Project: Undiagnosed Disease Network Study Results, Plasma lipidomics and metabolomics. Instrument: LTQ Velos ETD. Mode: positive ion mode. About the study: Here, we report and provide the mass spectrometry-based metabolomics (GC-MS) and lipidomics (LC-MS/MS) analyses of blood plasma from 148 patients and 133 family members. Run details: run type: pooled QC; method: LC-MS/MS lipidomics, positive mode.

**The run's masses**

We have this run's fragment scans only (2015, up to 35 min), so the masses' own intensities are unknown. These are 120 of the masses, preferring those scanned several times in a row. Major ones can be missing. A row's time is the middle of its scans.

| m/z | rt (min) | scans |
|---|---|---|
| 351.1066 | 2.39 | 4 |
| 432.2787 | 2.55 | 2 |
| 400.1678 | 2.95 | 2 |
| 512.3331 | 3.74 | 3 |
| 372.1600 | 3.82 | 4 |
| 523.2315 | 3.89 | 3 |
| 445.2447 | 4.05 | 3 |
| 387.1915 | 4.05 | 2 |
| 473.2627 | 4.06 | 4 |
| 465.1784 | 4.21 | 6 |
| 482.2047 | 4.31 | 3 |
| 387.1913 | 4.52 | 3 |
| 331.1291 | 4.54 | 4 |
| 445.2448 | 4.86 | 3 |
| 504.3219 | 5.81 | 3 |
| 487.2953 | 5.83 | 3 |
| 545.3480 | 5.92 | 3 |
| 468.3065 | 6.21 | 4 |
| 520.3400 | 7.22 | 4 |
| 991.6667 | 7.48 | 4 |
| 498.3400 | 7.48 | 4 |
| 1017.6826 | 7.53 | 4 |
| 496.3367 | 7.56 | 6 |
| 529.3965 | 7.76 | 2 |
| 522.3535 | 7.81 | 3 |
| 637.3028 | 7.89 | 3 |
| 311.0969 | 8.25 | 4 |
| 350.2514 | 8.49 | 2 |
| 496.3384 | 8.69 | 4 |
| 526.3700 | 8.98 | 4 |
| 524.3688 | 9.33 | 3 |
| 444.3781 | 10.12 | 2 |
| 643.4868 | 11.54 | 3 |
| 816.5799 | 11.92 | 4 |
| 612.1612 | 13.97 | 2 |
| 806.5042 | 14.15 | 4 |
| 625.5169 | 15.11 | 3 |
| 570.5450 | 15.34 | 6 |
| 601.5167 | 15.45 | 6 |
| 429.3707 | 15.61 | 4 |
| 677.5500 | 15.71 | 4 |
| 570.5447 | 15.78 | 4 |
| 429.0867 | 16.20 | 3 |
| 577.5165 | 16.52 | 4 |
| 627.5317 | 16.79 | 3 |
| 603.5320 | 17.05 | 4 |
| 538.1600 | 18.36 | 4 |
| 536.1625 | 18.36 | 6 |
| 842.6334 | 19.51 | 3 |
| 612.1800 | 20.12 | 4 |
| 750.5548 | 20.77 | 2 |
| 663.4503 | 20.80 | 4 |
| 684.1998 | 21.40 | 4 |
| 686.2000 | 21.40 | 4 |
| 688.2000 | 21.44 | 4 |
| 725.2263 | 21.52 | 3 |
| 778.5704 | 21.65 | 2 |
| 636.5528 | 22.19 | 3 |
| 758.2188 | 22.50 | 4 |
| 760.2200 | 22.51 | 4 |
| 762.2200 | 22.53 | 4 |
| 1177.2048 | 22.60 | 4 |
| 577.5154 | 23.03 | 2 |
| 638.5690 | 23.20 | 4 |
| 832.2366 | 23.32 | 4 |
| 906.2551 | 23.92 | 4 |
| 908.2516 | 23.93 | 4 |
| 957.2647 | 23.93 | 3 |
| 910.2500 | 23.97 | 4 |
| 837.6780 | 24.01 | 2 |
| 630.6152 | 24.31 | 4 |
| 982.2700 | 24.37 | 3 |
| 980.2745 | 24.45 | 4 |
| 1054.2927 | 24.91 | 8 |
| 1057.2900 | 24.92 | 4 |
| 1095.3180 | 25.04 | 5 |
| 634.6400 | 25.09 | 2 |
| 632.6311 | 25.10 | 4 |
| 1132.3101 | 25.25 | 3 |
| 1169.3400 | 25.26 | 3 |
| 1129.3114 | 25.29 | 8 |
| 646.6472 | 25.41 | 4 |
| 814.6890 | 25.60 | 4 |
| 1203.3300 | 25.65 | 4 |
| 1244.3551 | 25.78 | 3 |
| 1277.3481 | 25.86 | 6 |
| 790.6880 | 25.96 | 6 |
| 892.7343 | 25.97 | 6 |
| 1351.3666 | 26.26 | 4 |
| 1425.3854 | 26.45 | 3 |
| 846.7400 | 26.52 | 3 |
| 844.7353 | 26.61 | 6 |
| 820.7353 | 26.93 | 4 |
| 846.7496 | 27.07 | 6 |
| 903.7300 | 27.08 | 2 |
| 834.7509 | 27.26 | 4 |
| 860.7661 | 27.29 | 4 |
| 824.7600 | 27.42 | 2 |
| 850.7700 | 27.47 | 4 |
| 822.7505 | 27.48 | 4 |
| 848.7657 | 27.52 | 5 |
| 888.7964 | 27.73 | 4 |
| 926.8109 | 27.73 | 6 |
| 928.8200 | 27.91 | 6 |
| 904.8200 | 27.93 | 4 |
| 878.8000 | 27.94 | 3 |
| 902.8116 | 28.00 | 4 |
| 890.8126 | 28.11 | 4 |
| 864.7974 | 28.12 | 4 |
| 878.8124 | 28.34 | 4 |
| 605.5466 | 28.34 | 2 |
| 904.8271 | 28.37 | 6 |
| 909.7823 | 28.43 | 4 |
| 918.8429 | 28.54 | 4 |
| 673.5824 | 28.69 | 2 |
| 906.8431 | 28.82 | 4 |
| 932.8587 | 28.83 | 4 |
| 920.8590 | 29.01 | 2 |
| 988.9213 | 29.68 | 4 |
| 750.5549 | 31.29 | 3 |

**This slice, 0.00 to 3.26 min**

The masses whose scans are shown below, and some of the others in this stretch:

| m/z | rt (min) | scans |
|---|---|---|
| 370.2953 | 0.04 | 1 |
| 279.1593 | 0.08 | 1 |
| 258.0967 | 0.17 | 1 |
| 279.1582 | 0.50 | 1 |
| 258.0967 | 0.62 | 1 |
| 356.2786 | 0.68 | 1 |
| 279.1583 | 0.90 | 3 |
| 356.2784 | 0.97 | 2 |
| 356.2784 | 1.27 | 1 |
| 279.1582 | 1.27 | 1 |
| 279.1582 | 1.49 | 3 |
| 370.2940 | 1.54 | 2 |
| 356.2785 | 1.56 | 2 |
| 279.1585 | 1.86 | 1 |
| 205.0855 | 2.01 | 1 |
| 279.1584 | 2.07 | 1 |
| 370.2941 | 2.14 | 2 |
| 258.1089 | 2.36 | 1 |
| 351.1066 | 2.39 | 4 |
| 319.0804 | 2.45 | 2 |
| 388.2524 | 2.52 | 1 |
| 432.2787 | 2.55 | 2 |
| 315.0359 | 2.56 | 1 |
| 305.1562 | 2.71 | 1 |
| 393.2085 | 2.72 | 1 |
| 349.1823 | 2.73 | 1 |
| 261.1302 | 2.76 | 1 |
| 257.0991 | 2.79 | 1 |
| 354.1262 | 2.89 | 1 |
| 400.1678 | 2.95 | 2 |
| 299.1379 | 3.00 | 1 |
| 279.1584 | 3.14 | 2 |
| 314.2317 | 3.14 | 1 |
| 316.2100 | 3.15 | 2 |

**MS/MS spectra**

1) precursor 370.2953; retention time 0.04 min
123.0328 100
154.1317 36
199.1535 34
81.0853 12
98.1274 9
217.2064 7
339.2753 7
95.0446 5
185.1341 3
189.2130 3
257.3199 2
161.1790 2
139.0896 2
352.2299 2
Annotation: Best ion formula, uncertain: C21H40NO4+. This scan alone may not settle the call.

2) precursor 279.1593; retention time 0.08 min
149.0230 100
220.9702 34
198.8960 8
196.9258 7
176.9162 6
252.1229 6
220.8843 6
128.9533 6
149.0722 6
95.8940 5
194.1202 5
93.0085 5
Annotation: Ion C16H23O4+, likely [M+H]+ of C16H22O4; structure open. This scan alone may not settle the call.
Fragment ions: m/z 149.0230 C8H5O3+

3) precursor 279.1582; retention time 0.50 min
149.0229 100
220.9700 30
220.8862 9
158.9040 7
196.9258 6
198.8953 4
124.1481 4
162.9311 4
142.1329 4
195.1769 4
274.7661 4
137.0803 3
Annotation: Ion C16H23O4+, likely [M+H]+ of C16H22O4; structure open.
Fragment ions: m/z 149.0229 C8H5O3+

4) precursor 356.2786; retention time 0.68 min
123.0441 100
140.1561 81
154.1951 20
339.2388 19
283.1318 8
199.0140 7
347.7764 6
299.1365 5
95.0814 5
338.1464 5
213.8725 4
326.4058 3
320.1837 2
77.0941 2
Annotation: Best ion formula, uncertain: C20H38NO4+.
Fragment ions: m/z 123.0441 C7H7O2+

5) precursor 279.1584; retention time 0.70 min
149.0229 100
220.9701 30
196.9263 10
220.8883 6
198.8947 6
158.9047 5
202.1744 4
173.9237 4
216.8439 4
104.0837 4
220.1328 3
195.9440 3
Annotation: Best ion formula, uncertain: C16H23O4+. This scan alone may not settle the call.
Structure candidates for C16H22O4 [M+H]+, most likely first: Dibutyl phthalate, CCCCOC(=O)c1ccccc1C(=O)OCCCC (22%); Diisobutyl phthalate, CC(C)COC(=O)c1ccccc1C(=O)OCC(C)C (6%); Octyl hydrogen phthalate, CCCCCCCCOC(=O)c1ccccc1C(=O)O (5%); other (67%)
Fragment ions: m/z 149.0229 C8H5O3+

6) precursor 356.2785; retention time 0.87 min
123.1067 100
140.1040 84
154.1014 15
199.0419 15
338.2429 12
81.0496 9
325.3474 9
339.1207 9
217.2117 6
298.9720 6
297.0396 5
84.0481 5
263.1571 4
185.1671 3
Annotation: Best ion formula, uncertain: C20H38NO4+. This scan alone may not settle the call. Much of the strong signal is not assigned to this ion.

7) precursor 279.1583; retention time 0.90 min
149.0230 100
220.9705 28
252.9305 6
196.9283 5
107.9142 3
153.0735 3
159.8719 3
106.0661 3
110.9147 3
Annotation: Ion C16H23O4+, likely [M+H]+ of C16H22O4; structure open.
Fragment ions: m/z 149.0230 C8H5O3+

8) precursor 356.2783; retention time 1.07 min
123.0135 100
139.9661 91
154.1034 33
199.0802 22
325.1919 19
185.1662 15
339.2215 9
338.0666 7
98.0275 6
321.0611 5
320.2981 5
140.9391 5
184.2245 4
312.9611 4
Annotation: Best ion formula, uncertain: C20H38NO4+. This scan alone may not settle the call. Much of the strong signal is not assigned to this ion.

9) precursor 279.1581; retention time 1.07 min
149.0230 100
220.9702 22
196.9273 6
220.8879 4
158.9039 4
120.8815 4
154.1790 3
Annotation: Ion C16H23O4+, likely [M+H]+ of C16H22O4; structure open. Likely class: Benzene and substituted derivatives.
Fragment ions: m/z 149.0230 C8H5O3+

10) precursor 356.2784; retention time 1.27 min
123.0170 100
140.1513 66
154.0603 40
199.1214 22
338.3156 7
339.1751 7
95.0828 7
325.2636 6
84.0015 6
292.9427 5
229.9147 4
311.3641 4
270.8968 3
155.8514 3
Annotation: Best ion formula, uncertain: C20H38NO4+. This scan alone may not settle the call. Much of the strong signal is not assigned to this ion.

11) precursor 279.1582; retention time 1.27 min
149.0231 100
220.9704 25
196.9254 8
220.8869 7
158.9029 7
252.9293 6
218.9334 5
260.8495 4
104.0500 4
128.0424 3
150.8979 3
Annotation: Ion C16H23O4+, likely [M+H]+ of C16H22O4; structure open. This scan alone may not settle the call.
Fragment ions: m/z 149.0231 C8H5O3+

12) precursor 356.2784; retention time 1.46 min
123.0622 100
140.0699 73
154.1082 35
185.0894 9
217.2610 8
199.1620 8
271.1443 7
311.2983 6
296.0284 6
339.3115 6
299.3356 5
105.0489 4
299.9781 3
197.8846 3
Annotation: Best ion formula, uncertain: C20H38NO4+. This scan alone may not settle the call.

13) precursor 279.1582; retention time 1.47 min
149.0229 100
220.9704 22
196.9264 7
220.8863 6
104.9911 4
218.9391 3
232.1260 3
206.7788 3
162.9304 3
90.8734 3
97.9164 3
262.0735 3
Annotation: Ion C16H23O4+, likely [M+H]+ of C16H22O4; structure open. This scan alone may not settle the call.
Structure candidates for C16H22O4 [M+H]+, most likely first: Octyl hydrogen phthalate, CCCCCCCCOC(=O)c1ccccc1C(=O)O (22%); Dibutyl phthalate, CCCCOC(=O)c1ccccc1C(=O)OCCCC (6%); Diisobutyl phthalate, CC(C)COC(=O)c1ccccc1C(=O)OCC(C)C (6%); other (66%)
Fragment ions: m/z 149.0229 C8H5O3+

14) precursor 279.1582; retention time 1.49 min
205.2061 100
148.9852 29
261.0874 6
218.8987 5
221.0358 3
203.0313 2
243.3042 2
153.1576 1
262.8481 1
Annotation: The ion is C16H23O4+. This scan alone may not settle the call. Much of the strong signal is not assigned to this ion.

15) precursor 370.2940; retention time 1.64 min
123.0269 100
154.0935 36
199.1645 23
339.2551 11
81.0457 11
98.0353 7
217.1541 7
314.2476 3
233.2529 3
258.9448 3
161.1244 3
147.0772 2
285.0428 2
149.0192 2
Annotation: Best ion formula, uncertain: C21H40NO4+. This scan alone may not settle the call. Much of the strong signal is not assigned to this ion.

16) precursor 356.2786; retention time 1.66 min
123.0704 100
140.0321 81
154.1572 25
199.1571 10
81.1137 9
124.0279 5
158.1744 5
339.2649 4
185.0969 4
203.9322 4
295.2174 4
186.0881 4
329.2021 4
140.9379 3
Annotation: Best ion formula, uncertain: C20H38NO4+. This scan alone may not settle the call. Much of the strong signal is not assigned to this ion.

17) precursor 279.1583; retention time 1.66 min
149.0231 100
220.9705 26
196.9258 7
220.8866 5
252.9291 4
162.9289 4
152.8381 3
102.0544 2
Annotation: Ion C16H23O4+, likely [M+H]+ of C16H22O4; structure open.
Fragment ions: m/z 149.0231 C8H5O3+

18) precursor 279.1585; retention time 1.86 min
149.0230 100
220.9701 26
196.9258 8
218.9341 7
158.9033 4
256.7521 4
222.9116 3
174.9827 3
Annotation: Ion C16H23O4+, likely [M+H]+ of C16H22O4; structure open.
Fragment ions: m/z 149.0230 C8H5O3+

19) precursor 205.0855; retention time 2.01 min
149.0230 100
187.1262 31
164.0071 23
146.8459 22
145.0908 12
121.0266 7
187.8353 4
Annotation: Best ion formula, uncertain: C12H13O3+.
Structure candidates for C12H14O4 [M+H-H2O]+, most likely first: Diethyl phthalate, CCOC(=O)c1ccccc1C(=O)OCC (14%); other (86%)
Fragment ions: m/z 149.0230 C8H5O3+

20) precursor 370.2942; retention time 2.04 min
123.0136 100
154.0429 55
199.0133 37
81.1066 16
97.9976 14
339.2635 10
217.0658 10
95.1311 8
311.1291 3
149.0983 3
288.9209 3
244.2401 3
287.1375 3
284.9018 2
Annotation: Best ion formula, uncertain: C21H40NO4+. This scan alone may not settle the call. Much of the strong signal is not assigned to this ion.

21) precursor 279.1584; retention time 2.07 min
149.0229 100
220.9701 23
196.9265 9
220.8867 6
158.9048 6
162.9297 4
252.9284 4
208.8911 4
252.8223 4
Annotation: Ion C16H23O4+, likely [M+H]+ of C16H22O4; structure open.
Fragment ions: m/z 149.0229 C8H5O3+

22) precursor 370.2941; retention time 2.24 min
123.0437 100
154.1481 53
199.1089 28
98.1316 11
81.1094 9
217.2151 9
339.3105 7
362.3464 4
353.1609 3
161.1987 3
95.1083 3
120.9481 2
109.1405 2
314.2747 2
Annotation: Best ion formula, uncertain: C21H40NO4+.
Fragment ions: m/z 217.2151 C13H29O2+; m/z 123.0437 C7H7O2+

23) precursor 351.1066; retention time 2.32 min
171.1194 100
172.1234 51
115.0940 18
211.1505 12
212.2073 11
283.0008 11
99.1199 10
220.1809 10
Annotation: Tentative formulas, best first: C18H23O3S2+, score 0.08. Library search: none.

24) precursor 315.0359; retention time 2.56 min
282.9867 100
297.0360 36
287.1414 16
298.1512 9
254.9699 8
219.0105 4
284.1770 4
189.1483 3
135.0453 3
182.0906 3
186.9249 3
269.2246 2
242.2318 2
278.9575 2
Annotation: Likely inorganic or metal-containing ion. This scan alone may not settle the call.

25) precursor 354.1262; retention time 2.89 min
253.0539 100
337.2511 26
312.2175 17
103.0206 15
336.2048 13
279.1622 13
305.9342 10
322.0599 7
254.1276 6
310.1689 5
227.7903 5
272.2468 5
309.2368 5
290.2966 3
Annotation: Ion C19H20N3O2S+, likely [M+H]+ of C19H19N3O2S; structure open. This scan alone may not settle the call.
Structure candidates for C19H19N3O2S [M+H]+, most likely first: O=C(O)CN1CCN(C2=Nc3ccccc3Sc3ccccc32)CC1 (in silico) (17%); other (83%)
Fragment ions: m/z 254.1276 C15H16N3O+; m/z 253.0539 C15H11NOS+•; m/z 103.0206 C4H7OS+

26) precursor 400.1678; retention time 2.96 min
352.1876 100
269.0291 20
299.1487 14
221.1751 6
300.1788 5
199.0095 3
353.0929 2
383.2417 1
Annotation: The ion is C21H26N3O3S+. This scan alone may not settle the call.

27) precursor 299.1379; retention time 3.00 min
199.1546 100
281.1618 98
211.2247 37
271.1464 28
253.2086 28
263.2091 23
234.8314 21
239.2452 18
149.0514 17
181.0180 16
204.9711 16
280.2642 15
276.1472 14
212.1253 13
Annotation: Best ion formula, uncertain: C17H19N2O3+. This scan alone may not settle the call. Much of the strong signal is not assigned to this ion.

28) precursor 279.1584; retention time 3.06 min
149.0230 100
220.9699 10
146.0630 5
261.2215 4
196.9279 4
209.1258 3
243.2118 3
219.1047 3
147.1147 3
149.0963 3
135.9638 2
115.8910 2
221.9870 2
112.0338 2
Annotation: Ion C16H23O4+, likely [M+H]+ of C16H22O4; structure open. Likely class: Benzene and substituted derivatives.
Fragment ions: m/z 149.0230 C8H5O3+

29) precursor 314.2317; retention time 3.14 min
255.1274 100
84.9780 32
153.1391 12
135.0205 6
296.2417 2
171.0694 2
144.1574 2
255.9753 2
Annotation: The ion is C17H32NO4+. This scan alone may not settle the call. Much of the strong signal is not assigned to this ion.

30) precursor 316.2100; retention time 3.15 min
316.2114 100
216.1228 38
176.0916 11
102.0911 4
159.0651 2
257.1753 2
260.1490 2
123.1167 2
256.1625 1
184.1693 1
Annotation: Tentatively COC(=O)CCC(=O)OCCN1C(C)(C)CC(O)CC1(C)C (C16H29NO5, [M+H]+).
Structure candidates for C16H29NO5 [M+H]+, most likely first: COC(=O)CCC(=O)OCCN1C(C)(C)CC(O)CC1(C)C (64%); C=C(CC(=O)OC)OOCCN1C(C)(C)CC(O)CC1(C)C (6%); COC(=O)CCC(=O)OCCN1C(C)(C)CCC(O)C1(C)C (3%); other (27%)
Fragment ions: m/z 316.2114 C16H30NO5+ precursor; m/z 260.1490 C12H22NO5+; m/z 216.1228 C10H18NO4+; m/z 176.0916 C7H14NO4+; m/z 159.0651 C7H11O4+; m/z 123.1167 C9H15+; m/z 102.0911 C5H12NO+

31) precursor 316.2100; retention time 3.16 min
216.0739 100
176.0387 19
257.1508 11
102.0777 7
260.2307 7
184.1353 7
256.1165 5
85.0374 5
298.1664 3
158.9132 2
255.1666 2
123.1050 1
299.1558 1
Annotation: The ion is C16H30NO5+. This scan alone may not settle the call. Much of the strong signal is not assigned to this ion.

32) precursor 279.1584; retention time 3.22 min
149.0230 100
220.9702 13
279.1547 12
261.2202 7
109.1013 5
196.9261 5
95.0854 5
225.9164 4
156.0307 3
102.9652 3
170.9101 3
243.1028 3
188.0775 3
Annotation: Ion C16H23O4+, likely [M+H]+ of C16H22O4; structure open.
Fragment ions: m/z 149.0230 C8H5O3+; m/z 109.1013 C8H13+; m/z 95.0854 C7H11+

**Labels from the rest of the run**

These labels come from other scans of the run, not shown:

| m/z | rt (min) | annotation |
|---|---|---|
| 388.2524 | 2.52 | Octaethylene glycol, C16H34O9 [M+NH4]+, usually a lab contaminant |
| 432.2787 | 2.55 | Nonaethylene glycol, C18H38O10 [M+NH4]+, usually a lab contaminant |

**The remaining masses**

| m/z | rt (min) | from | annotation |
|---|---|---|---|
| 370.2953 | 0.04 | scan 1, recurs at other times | tentatively C21H40NO4+ (perhaps background, or a peak's tail) |
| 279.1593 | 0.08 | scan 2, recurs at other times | probably C16H22O4 [M+H]+ (perhaps background, or a peak's tail) |
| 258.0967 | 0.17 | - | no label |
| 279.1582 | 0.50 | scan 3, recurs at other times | probably C16H22O4 [M+H]+ (perhaps background, or a peak's tail) |
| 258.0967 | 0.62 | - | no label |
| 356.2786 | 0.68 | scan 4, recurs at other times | tentatively C20H38NO4+ (perhaps background, or a peak's tail) |
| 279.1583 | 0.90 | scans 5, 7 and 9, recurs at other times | probably C16H22O4 [M+H]+ (perhaps background, or a peak's tail) |
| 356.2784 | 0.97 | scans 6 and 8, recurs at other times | tentatively C20H38NO4+ (the spectrum may be mixed) (perhaps background, or a peak's tail) |
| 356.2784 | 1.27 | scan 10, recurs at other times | tentatively C20H38NO4+ (the spectrum may be mixed) (perhaps background, or a peak's tail) |
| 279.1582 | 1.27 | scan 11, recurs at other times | probably C16H22O4 [M+H]+ (perhaps background, or a peak's tail) |
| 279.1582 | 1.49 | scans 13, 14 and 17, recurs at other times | probably C16H22O4 [M+H]+ (perhaps background, or a peak's tail) |
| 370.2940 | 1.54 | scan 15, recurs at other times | tentatively C21H40NO4+ (the spectrum may be mixed) (perhaps background, or a peak's tail) |
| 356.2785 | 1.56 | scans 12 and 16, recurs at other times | tentatively C20H38NO4+ (perhaps background, or a peak's tail) |
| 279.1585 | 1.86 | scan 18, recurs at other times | probably C16H22O4 [M+H]+ (perhaps background, or a peak's tail) |
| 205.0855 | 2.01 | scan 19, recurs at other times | tentatively C12H13O3+ (perhaps background, or a peak's tail) |
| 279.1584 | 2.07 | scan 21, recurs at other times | probably C16H22O4 [M+H]+ (perhaps background, or a peak's tail) |
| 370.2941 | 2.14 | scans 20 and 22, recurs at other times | tentatively C21H40NO4+ (the spectrum may be mixed) (perhaps background, or a peak's tail) |
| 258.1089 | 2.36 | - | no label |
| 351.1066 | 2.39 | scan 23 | no label |
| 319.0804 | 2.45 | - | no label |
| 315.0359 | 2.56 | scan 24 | probably an inorganic or metal-containing ion |
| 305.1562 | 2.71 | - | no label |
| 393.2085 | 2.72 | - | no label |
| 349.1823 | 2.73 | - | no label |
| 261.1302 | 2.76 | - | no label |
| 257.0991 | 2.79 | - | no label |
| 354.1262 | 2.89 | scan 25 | probably C19H19N3O2S [M+H]+ |
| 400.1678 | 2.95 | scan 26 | probably C21H26N3O3S+ |
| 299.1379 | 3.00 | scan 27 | tentatively C17H19N2O3+ (the spectrum may be mixed) |
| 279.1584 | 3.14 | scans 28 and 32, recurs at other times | probably C16H22O4 [M+H]+ (perhaps background, or a peak's tail) |
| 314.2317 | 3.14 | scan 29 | probably C17H32NO4+ (the spectrum may be mixed) |
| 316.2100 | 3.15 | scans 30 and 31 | tentatively COC(=O)CCC(=O)OCCN1C(C)(C)CC(O)CC1(C)C, C16H29NO5 [M+H]+, usually a lab contaminant |